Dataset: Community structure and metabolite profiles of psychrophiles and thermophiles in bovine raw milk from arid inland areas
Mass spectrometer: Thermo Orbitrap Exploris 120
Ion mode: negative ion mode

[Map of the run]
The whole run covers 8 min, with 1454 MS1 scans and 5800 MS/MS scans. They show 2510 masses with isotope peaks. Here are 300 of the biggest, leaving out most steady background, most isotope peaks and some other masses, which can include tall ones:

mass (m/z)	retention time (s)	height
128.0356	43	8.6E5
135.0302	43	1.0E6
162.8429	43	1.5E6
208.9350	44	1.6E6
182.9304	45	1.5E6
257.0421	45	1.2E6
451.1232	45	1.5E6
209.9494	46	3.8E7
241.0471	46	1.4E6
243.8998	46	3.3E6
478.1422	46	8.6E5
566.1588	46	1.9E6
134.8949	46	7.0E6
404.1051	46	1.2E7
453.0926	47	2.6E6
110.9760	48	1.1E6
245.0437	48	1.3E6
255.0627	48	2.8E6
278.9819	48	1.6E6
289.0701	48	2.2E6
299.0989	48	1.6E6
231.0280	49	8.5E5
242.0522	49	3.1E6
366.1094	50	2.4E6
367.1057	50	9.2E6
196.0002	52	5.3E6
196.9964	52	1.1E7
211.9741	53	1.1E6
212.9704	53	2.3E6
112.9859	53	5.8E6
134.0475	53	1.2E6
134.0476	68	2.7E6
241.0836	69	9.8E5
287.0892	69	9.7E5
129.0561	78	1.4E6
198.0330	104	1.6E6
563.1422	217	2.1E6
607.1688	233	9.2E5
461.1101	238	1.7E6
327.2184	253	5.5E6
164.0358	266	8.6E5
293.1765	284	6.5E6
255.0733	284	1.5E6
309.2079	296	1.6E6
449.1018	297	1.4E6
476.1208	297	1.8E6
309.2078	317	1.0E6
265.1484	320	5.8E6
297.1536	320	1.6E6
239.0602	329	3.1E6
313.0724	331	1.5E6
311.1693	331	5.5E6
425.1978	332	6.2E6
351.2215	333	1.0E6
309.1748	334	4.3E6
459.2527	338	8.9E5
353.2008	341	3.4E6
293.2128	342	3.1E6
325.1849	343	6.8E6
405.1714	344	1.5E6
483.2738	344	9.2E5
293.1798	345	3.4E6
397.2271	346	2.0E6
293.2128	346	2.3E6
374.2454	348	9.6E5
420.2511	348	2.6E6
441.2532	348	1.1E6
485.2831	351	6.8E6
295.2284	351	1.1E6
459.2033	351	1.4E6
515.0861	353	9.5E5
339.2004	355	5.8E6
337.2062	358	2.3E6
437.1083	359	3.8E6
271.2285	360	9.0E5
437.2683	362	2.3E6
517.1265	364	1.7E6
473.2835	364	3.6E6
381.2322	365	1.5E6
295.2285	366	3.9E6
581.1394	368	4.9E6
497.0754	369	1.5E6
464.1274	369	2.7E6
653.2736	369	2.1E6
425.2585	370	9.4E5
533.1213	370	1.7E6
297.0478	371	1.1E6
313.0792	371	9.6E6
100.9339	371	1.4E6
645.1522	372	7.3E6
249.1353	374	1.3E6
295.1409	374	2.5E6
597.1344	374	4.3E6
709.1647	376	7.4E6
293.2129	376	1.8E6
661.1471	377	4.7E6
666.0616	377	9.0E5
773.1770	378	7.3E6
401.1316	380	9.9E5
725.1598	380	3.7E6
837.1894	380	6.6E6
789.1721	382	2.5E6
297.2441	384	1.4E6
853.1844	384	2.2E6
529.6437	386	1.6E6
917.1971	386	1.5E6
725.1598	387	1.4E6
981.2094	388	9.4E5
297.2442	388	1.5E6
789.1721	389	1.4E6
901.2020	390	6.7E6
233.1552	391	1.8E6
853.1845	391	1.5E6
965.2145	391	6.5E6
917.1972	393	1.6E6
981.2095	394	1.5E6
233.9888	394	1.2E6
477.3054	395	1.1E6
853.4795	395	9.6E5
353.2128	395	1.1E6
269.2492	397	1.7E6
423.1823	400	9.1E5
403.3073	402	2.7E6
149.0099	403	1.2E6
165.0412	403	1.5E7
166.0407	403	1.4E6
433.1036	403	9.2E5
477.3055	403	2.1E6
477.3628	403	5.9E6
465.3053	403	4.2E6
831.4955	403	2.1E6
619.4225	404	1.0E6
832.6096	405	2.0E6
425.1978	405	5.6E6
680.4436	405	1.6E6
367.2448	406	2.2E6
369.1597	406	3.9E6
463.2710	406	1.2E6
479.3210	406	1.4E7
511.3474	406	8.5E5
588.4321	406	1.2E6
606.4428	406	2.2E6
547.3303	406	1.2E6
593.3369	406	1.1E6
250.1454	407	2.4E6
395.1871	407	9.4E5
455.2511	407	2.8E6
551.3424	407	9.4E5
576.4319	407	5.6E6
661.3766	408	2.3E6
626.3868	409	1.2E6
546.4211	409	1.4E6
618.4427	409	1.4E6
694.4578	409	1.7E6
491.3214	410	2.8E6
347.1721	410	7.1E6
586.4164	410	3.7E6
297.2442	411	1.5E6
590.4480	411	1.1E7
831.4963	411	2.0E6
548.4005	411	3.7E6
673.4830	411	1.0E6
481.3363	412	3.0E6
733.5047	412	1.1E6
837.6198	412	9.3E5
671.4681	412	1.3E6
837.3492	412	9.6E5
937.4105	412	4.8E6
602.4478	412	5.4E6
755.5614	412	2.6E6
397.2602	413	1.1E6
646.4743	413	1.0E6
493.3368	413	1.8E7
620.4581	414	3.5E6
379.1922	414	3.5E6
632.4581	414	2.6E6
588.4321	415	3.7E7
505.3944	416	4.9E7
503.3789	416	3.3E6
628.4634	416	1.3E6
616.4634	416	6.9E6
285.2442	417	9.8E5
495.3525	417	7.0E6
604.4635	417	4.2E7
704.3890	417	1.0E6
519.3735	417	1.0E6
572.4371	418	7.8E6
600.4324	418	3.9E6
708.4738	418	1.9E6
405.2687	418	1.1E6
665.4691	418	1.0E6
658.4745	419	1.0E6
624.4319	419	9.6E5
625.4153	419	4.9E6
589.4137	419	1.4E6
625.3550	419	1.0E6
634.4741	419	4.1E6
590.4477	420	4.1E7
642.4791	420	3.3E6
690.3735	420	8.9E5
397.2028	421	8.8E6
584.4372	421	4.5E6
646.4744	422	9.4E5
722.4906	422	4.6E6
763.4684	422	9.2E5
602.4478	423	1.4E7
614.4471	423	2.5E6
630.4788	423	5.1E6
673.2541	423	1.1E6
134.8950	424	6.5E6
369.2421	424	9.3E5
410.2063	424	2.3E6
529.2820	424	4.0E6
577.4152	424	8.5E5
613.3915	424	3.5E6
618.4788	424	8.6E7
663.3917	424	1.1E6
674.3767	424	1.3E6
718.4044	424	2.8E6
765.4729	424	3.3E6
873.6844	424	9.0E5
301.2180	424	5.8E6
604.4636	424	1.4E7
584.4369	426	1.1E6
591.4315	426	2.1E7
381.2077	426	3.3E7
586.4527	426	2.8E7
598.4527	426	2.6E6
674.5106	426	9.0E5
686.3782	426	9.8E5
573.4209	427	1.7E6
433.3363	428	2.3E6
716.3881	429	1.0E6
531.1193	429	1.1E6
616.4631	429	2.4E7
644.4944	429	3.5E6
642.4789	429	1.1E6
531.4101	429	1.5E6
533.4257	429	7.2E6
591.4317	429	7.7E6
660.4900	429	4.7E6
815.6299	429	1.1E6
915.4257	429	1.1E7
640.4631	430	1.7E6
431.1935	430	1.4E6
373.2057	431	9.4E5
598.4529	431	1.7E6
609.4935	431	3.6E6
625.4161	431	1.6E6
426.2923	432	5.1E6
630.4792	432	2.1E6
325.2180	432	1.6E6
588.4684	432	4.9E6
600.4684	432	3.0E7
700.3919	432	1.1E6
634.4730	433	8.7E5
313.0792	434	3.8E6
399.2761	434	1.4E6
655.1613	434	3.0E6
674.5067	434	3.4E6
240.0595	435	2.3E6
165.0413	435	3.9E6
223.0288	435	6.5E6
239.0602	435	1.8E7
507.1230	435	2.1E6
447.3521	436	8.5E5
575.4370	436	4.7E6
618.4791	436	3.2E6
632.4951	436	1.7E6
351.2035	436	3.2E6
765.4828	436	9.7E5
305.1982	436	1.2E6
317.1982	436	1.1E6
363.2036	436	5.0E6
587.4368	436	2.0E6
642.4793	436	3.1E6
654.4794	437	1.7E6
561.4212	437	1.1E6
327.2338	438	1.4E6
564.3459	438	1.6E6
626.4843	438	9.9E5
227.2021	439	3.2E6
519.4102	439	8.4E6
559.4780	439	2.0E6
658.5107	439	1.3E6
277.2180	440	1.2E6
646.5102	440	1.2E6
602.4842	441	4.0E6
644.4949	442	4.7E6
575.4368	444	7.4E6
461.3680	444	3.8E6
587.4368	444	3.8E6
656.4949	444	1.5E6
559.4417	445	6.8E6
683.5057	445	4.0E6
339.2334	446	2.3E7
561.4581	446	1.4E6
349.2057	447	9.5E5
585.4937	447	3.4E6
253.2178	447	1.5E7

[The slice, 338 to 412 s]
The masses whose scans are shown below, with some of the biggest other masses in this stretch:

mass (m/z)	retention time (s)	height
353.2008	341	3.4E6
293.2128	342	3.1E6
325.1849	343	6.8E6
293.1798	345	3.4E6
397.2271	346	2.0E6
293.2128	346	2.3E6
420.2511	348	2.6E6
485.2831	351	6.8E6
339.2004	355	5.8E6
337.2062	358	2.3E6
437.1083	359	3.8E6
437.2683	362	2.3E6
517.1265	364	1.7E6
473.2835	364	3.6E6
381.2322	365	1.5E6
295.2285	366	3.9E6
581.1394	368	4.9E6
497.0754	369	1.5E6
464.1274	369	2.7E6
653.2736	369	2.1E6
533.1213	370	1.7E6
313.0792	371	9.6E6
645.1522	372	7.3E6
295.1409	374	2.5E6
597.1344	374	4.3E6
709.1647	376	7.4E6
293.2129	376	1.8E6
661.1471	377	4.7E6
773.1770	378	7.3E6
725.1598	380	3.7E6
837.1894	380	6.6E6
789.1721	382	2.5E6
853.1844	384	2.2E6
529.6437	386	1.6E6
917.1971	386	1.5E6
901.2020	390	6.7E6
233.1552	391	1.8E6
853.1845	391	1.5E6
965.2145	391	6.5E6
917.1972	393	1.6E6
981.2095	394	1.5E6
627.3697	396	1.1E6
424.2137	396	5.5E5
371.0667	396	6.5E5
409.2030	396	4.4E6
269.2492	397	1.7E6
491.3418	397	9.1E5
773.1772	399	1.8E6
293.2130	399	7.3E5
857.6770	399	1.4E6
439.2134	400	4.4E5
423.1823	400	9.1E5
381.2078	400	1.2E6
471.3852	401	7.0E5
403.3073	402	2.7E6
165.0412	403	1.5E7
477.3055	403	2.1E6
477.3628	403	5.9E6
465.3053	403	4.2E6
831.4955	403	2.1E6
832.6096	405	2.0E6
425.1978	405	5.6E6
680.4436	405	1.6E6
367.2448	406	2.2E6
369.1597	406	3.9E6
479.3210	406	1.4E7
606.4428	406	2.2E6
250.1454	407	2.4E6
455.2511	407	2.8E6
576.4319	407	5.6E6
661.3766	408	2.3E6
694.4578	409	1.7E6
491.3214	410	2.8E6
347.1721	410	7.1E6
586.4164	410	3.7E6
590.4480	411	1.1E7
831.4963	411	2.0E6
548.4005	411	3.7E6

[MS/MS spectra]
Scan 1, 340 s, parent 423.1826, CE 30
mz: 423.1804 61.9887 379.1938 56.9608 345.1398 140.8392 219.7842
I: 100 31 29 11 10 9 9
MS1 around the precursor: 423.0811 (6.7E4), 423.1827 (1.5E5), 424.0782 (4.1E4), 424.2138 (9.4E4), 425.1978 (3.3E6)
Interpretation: Ion formula probably C25H27O6-. This scan alone may not settle the call.

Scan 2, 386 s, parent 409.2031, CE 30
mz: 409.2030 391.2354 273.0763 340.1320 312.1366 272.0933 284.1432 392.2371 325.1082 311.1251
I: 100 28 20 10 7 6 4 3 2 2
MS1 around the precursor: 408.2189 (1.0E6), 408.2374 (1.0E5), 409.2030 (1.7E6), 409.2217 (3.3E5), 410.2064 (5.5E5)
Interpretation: Ion formula probably C25H29O5-.

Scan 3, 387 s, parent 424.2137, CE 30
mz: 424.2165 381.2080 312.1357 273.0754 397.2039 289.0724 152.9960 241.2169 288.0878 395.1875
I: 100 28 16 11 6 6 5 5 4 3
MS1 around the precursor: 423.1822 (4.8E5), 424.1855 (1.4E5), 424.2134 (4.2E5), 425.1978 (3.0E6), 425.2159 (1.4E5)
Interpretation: Precursor loses HCN to 397.2039, HNCO to 381.2080.

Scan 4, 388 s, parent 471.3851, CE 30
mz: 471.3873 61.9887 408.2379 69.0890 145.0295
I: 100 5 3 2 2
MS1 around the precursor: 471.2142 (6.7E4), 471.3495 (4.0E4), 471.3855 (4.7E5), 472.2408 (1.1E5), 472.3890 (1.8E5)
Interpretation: Ion formula probably C31H51O3-. This scan alone may not settle the call.

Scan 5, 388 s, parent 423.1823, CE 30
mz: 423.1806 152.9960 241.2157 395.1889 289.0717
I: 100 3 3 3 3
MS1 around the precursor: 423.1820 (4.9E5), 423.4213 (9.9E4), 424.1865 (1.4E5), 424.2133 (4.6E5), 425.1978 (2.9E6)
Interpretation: Ion C25H27O6-, likely [M-H]- of C25H28O6; structure open.

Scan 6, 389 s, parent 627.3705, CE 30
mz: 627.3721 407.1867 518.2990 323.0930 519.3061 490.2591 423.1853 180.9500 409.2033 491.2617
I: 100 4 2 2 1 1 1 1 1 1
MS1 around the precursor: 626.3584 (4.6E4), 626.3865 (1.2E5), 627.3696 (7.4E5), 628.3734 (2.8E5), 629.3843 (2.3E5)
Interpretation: Ion C40H51O6-, likely [M-H]- of C40H52O6; structure open.

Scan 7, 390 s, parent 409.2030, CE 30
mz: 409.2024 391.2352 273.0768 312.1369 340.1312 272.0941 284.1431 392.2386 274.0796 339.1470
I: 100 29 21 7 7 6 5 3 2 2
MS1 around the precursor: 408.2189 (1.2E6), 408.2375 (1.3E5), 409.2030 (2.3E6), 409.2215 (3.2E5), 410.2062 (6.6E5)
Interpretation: Ion formula probably C25H29O5-.

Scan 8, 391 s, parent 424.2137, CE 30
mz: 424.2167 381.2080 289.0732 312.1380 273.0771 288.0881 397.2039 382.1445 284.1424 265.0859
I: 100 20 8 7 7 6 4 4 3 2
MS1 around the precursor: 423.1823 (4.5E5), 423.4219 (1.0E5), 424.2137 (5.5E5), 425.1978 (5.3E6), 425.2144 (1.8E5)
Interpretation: Precursor loses HCN to 397.2039, HNCO to 381.2080.

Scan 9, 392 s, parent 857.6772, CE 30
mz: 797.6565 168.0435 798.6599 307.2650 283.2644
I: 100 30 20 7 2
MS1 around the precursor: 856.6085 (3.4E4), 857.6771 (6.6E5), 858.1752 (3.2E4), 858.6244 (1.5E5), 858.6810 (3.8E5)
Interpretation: Lipid: SM 42:2;O2 (C47H93N2O6P, [M+HCOO]-).
Annotated peaks:
  168.0435 C4H11NO4P-
  307.2650 C20H35O2-
  797.6565 C46H90N2O6P- (C2H4O2 lost)

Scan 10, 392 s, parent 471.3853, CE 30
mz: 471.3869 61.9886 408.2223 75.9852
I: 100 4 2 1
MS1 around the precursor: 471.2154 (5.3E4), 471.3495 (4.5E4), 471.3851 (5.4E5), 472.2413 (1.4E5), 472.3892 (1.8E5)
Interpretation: Ion formula probably C31H51O3-.

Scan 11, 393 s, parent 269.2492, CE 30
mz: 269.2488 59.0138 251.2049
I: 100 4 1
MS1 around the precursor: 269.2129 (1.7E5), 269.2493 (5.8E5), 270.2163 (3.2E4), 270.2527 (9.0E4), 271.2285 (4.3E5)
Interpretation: Ion formula probably C17H33O2-. This scan alone may not settle the call.
Annotated peaks:
  59.0138 C2H3O2-
  269.2488 C17H33O2- (precursor)
Ranked candidates for C17H34O2 [M-H]-:
  Isopropyl myristate, CCCCCCCCCCCCCC(=O)OC(C)C 26%
  something else 74%

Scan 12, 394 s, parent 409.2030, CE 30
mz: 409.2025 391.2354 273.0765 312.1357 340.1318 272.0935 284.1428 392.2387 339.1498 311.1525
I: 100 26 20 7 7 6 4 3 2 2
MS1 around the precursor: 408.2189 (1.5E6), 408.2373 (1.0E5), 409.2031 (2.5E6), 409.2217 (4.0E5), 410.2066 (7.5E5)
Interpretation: Ion formula probably C25H29O5-. May be an in-source fragment.

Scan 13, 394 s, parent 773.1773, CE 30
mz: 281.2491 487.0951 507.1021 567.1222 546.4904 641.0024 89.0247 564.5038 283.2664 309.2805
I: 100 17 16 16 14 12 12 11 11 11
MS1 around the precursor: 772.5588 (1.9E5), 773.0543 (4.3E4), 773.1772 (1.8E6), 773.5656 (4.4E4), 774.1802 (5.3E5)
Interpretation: No annotation.

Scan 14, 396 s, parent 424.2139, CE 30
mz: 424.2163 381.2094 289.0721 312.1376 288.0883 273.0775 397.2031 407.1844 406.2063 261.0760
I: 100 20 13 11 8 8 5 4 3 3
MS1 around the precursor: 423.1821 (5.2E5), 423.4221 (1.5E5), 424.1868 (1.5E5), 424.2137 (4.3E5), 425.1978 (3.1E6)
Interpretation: Ion formula probably C25H30NO5-.
Annotated peaks:
  273.0775 C15H13O5-
  288.0883 C15H14NO5-
  312.1376 C19H20O4-•
  381.2094 C24H29O4- (HNCO lost)
  397.2031 C24H29O5- (HCN lost)
  424.2163 C25H30NO5- (precursor)

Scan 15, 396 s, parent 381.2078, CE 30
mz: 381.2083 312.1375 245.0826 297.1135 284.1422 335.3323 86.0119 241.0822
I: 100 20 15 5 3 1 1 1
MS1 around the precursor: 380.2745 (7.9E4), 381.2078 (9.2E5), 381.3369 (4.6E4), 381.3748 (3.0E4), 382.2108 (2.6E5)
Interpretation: The ion is C24H29O4-.
Annotated peaks:
  245.0826 C14H13O4-
  284.1422 C18H20O3-•
  297.1135 C18H17O4- (C6H12 lost)
  312.1375 C19H20O4-•
  381.2083 C24H29O4- (precursor)

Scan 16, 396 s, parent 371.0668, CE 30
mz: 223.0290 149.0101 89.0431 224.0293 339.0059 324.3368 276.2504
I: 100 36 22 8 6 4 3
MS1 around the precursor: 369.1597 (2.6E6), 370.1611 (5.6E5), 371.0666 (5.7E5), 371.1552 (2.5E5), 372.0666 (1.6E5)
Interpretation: Formula candidates: C15H20N2O3PS2- 0.18.

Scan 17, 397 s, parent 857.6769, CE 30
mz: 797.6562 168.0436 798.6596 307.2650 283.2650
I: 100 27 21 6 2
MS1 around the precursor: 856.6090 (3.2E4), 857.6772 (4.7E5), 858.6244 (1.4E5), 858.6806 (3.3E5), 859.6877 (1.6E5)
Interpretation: [M+HCOO]- of SM 42:2;O2, C47H93N2O6P (rule-based lipid annotation).
Annotated peaks:
  168.0436 C4H11NO4P-
  307.2650 C20H35O2-
  797.6562 C46H90N2O6P- (C2H4O2 lost)

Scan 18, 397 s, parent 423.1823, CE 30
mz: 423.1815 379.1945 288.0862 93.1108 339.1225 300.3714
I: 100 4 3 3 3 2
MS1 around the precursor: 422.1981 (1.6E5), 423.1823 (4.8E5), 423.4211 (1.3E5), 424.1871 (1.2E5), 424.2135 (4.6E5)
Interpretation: Ion formula probably C25H27O6-.

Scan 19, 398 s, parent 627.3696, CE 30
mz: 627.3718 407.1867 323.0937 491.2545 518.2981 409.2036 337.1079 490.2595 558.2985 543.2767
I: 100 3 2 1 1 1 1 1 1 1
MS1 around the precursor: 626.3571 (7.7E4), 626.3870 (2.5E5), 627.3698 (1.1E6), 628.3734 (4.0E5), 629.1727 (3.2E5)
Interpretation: Ion C40H51O6-, likely [M-H]- of C40H52O6; structure open.
Annotated peaks:
  323.0937 C19H15O5-
  337.1079 C20H17O5-
  407.1867 C25H27O5-
  409.2036 C25H29O5-
  543.2767 C34H39O6- (C6H12 lost)
  558.2985 C35H42O6-•
  627.3718 C40H51O6- (precursor)

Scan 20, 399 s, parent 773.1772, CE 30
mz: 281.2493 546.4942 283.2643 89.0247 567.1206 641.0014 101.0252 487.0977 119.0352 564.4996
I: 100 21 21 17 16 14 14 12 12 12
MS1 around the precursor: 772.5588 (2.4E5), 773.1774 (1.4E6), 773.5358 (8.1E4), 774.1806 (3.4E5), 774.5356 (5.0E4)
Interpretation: Not annotated.

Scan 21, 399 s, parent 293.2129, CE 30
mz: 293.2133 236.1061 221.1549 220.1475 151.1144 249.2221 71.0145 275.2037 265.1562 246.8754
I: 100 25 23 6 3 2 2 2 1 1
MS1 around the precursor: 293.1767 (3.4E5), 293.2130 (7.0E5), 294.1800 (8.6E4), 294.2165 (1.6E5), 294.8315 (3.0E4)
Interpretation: Ion C18H29O3-, likely [M-H]- of C18H30O3; structure open.
Annotated peaks:
  71.0145 C3H3O2-
  220.1475 C14H20O2-•
  221.1549 C14H21O2- (C4H8O lost)
  249.2221 C17H29O- (CO2 lost)
  293.2133 C18H29O3- (precursor)

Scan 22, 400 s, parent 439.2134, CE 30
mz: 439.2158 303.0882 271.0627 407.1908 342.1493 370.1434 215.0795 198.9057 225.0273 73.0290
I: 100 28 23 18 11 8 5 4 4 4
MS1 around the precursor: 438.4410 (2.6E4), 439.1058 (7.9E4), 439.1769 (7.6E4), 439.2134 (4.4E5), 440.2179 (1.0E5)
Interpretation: Ion C26H31O6-, likely [M-H]- of C26H32O6; structure open.
Annotated peaks:
  73.0290 C3H5O2-
  271.0627 C15H11O5-
  303.0882 C16H15O6-
  342.1493 C20H22O5-•
  370.1434 C21H22O6-•
  439.2158 C26H31O6- (precursor)

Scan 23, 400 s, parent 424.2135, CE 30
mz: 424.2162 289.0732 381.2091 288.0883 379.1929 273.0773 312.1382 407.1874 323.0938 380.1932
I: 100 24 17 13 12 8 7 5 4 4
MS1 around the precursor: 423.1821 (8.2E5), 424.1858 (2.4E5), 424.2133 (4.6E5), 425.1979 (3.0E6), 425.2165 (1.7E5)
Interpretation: Ion formula probably C25H30NO5-.
Annotated peaks:
  273.0773 C15H13O5-
  288.0883 C15H14NO5-
  312.1382 C19H20O4-•
  323.0938 C19H15O5-
  379.1929 C24H27O4- (CH3NO lost)
  381.2091 C24H29O4- (HNCO lost)
  407.1874 C25H27O5- (NH3 lost)
  424.2162 C25H30NO5- (precursor)

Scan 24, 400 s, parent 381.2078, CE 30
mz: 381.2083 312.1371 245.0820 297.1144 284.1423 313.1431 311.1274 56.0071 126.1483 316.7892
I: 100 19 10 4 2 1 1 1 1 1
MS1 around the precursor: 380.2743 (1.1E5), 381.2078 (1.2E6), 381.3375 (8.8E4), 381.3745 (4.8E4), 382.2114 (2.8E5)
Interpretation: The ion is C24H29O4-.
Annotated peaks:
  245.0820 C14H13O4-
  284.1423 C18H20O3-•
  297.1144 C18H17O4- (C6H12 lost)
  312.1371 C19H20O4-•
  381.2083 C24H29O4- (precursor)

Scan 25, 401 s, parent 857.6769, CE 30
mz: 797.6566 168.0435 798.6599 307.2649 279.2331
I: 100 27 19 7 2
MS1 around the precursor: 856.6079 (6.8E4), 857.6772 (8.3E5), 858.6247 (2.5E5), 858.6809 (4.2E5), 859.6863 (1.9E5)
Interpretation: Level 3: SM 42:2;O2 | C47H93N2O6P | [M+HCOO]-.
Annotated peaks:
  168.0435 C4H11NO4P-
  307.2649 C20H35O2-
  797.6566 C46H90N2O6P- (C2H4O2 lost)

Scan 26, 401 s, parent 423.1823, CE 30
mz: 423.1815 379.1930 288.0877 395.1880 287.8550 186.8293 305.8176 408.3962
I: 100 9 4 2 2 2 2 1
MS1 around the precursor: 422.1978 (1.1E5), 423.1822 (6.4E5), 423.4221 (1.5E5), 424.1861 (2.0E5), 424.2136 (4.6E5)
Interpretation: Ion formula probably C25H27O6-.
Annotated peaks:
  379.1930 C24H27O4- (CO2 lost)
  395.1880 C24H27O5- (CO lost)
  423.1815 C25H27O6- (precursor)
Ranked candidates for C25H28O6 [M-H]-:
  CC(C)=CCc1c2c(c(O)c3c1OC(c1ccc(O)cc1)C(O)C3=O)CCC(C)(C)O2 20%
  6,8-Diprenylaromadendrin, CC(C)=CCc1c(O)c(CC=C(C)C)c2c(c1O)C(=O)C(O)C(c1ccc(O)cc1)O2 10%
  something else 70%

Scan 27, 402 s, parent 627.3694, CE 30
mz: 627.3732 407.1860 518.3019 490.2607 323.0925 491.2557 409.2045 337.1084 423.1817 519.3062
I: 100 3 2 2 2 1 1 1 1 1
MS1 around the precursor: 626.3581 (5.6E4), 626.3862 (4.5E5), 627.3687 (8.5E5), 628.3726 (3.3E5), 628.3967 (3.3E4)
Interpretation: Ion C40H51O6-, likely [M-H]- of C40H52O6; structure open.
Annotated peaks:
  323.0925 C19H15O5-
  337.1084 C20H17O5-
  407.1860 C25H27O5-
  409.2045 C25H29O5-
  423.1817 C25H27O6-
  627.3732 C40H51O6- (precursor)

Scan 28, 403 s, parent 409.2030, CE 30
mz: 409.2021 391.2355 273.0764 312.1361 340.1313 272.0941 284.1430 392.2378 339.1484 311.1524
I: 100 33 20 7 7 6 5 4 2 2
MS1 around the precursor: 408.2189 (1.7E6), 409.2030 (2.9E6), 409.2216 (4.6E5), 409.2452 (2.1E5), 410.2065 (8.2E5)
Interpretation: Ion formula probably C25H29O5-.

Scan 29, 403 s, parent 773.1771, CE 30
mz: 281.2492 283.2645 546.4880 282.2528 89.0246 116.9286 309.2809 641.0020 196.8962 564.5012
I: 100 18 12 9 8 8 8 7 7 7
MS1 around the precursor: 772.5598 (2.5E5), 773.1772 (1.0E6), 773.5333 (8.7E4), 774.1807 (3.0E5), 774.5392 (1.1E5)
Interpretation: Not annotated.

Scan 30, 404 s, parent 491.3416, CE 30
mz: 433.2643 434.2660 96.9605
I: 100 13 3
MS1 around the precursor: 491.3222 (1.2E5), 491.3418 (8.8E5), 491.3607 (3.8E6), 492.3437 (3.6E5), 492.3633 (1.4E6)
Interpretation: Formula candidates: C26H51O6S- 0.09. The spectrum may be mixed.

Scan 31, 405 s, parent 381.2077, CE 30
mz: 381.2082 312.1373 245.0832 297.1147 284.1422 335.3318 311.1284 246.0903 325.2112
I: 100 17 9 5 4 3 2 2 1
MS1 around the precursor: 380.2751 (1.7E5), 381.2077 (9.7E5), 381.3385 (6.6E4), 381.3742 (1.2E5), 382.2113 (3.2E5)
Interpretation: The ion is C24H29O4-.
Annotated peaks:
  245.0832 C14H13O4-
  284.1422 C18H20O3-•
  297.1147 C18H17O4- (C6H12 lost)
  312.1373 C19H20O4-•
  381.2082 C24H29O4- (precursor)

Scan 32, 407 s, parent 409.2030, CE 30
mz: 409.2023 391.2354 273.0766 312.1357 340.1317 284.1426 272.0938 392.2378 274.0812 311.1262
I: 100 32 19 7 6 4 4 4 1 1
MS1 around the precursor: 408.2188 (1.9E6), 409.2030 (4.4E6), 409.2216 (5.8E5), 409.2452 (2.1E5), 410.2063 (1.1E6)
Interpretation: Ion formula probably C25H29O5-.

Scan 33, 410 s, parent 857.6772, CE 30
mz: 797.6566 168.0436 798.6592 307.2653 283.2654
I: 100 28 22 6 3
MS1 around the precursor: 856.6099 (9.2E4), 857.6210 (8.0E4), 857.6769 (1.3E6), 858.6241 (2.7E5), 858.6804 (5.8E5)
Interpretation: Level 3: SM 42:2;O2 | C47H93N2O6P | [M+HCOO]-. Sum composition; the individual chains are not resolved.
Annotated peaks:
  168.0436 C4H11NO4P-
  307.2653 C20H35O2-
  797.6566 C46H90N2O6P- (C2H4O2 lost)

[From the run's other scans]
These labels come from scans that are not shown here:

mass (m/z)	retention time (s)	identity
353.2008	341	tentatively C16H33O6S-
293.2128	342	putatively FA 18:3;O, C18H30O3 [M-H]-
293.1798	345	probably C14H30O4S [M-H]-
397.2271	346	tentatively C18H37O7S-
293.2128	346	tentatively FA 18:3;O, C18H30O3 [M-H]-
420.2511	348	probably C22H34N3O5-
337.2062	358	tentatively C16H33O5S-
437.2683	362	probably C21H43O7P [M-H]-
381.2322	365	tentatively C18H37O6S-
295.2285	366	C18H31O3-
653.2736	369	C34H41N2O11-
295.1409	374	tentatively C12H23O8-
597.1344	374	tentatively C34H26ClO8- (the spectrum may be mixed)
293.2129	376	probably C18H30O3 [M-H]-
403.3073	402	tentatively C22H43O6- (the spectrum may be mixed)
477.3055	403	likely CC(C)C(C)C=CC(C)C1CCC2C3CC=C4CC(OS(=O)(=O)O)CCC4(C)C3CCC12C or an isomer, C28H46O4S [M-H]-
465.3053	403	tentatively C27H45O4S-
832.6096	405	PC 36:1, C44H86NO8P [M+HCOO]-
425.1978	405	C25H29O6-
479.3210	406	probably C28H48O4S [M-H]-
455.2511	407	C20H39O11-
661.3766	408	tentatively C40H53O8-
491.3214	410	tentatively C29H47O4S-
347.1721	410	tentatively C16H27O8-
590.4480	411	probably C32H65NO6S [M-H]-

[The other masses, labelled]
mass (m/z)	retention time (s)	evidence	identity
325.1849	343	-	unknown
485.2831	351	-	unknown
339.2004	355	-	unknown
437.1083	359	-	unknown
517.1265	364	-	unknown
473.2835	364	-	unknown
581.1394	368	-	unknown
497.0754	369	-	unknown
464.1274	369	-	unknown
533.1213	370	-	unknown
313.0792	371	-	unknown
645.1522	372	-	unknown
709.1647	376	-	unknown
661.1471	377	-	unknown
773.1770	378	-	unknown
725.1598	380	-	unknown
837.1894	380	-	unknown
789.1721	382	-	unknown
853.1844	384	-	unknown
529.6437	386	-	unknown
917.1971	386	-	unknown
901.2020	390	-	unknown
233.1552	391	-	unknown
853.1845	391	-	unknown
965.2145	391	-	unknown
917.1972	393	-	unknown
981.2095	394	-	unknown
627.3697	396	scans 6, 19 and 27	probably C40H52O6 [M-H]-
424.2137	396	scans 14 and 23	tentatively C25H30NO5-
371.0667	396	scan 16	unknown
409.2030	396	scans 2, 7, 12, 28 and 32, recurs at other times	tentatively C25H29O5- (perhaps background, or a peak's tail)
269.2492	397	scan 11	tentatively C17H33O2-
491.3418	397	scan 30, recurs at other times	unknown (perhaps background, or a peak's tail)
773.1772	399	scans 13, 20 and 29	unknown
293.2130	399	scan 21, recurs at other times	probably C18H30O3 [M-H]- (perhaps background, or a peak's tail)
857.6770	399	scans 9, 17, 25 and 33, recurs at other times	SM 42:2;O2, C47H93N2O6P [M+HCOO]- (perhaps background, or a peak's tail)
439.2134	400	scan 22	probably C26H32O6 [M-H]-
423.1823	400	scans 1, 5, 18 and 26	probably C25H28O6 [M-H]-
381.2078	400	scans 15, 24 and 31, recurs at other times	C24H29O4- (perhaps background, or a peak's tail)
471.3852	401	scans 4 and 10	tentatively C31H51O3-
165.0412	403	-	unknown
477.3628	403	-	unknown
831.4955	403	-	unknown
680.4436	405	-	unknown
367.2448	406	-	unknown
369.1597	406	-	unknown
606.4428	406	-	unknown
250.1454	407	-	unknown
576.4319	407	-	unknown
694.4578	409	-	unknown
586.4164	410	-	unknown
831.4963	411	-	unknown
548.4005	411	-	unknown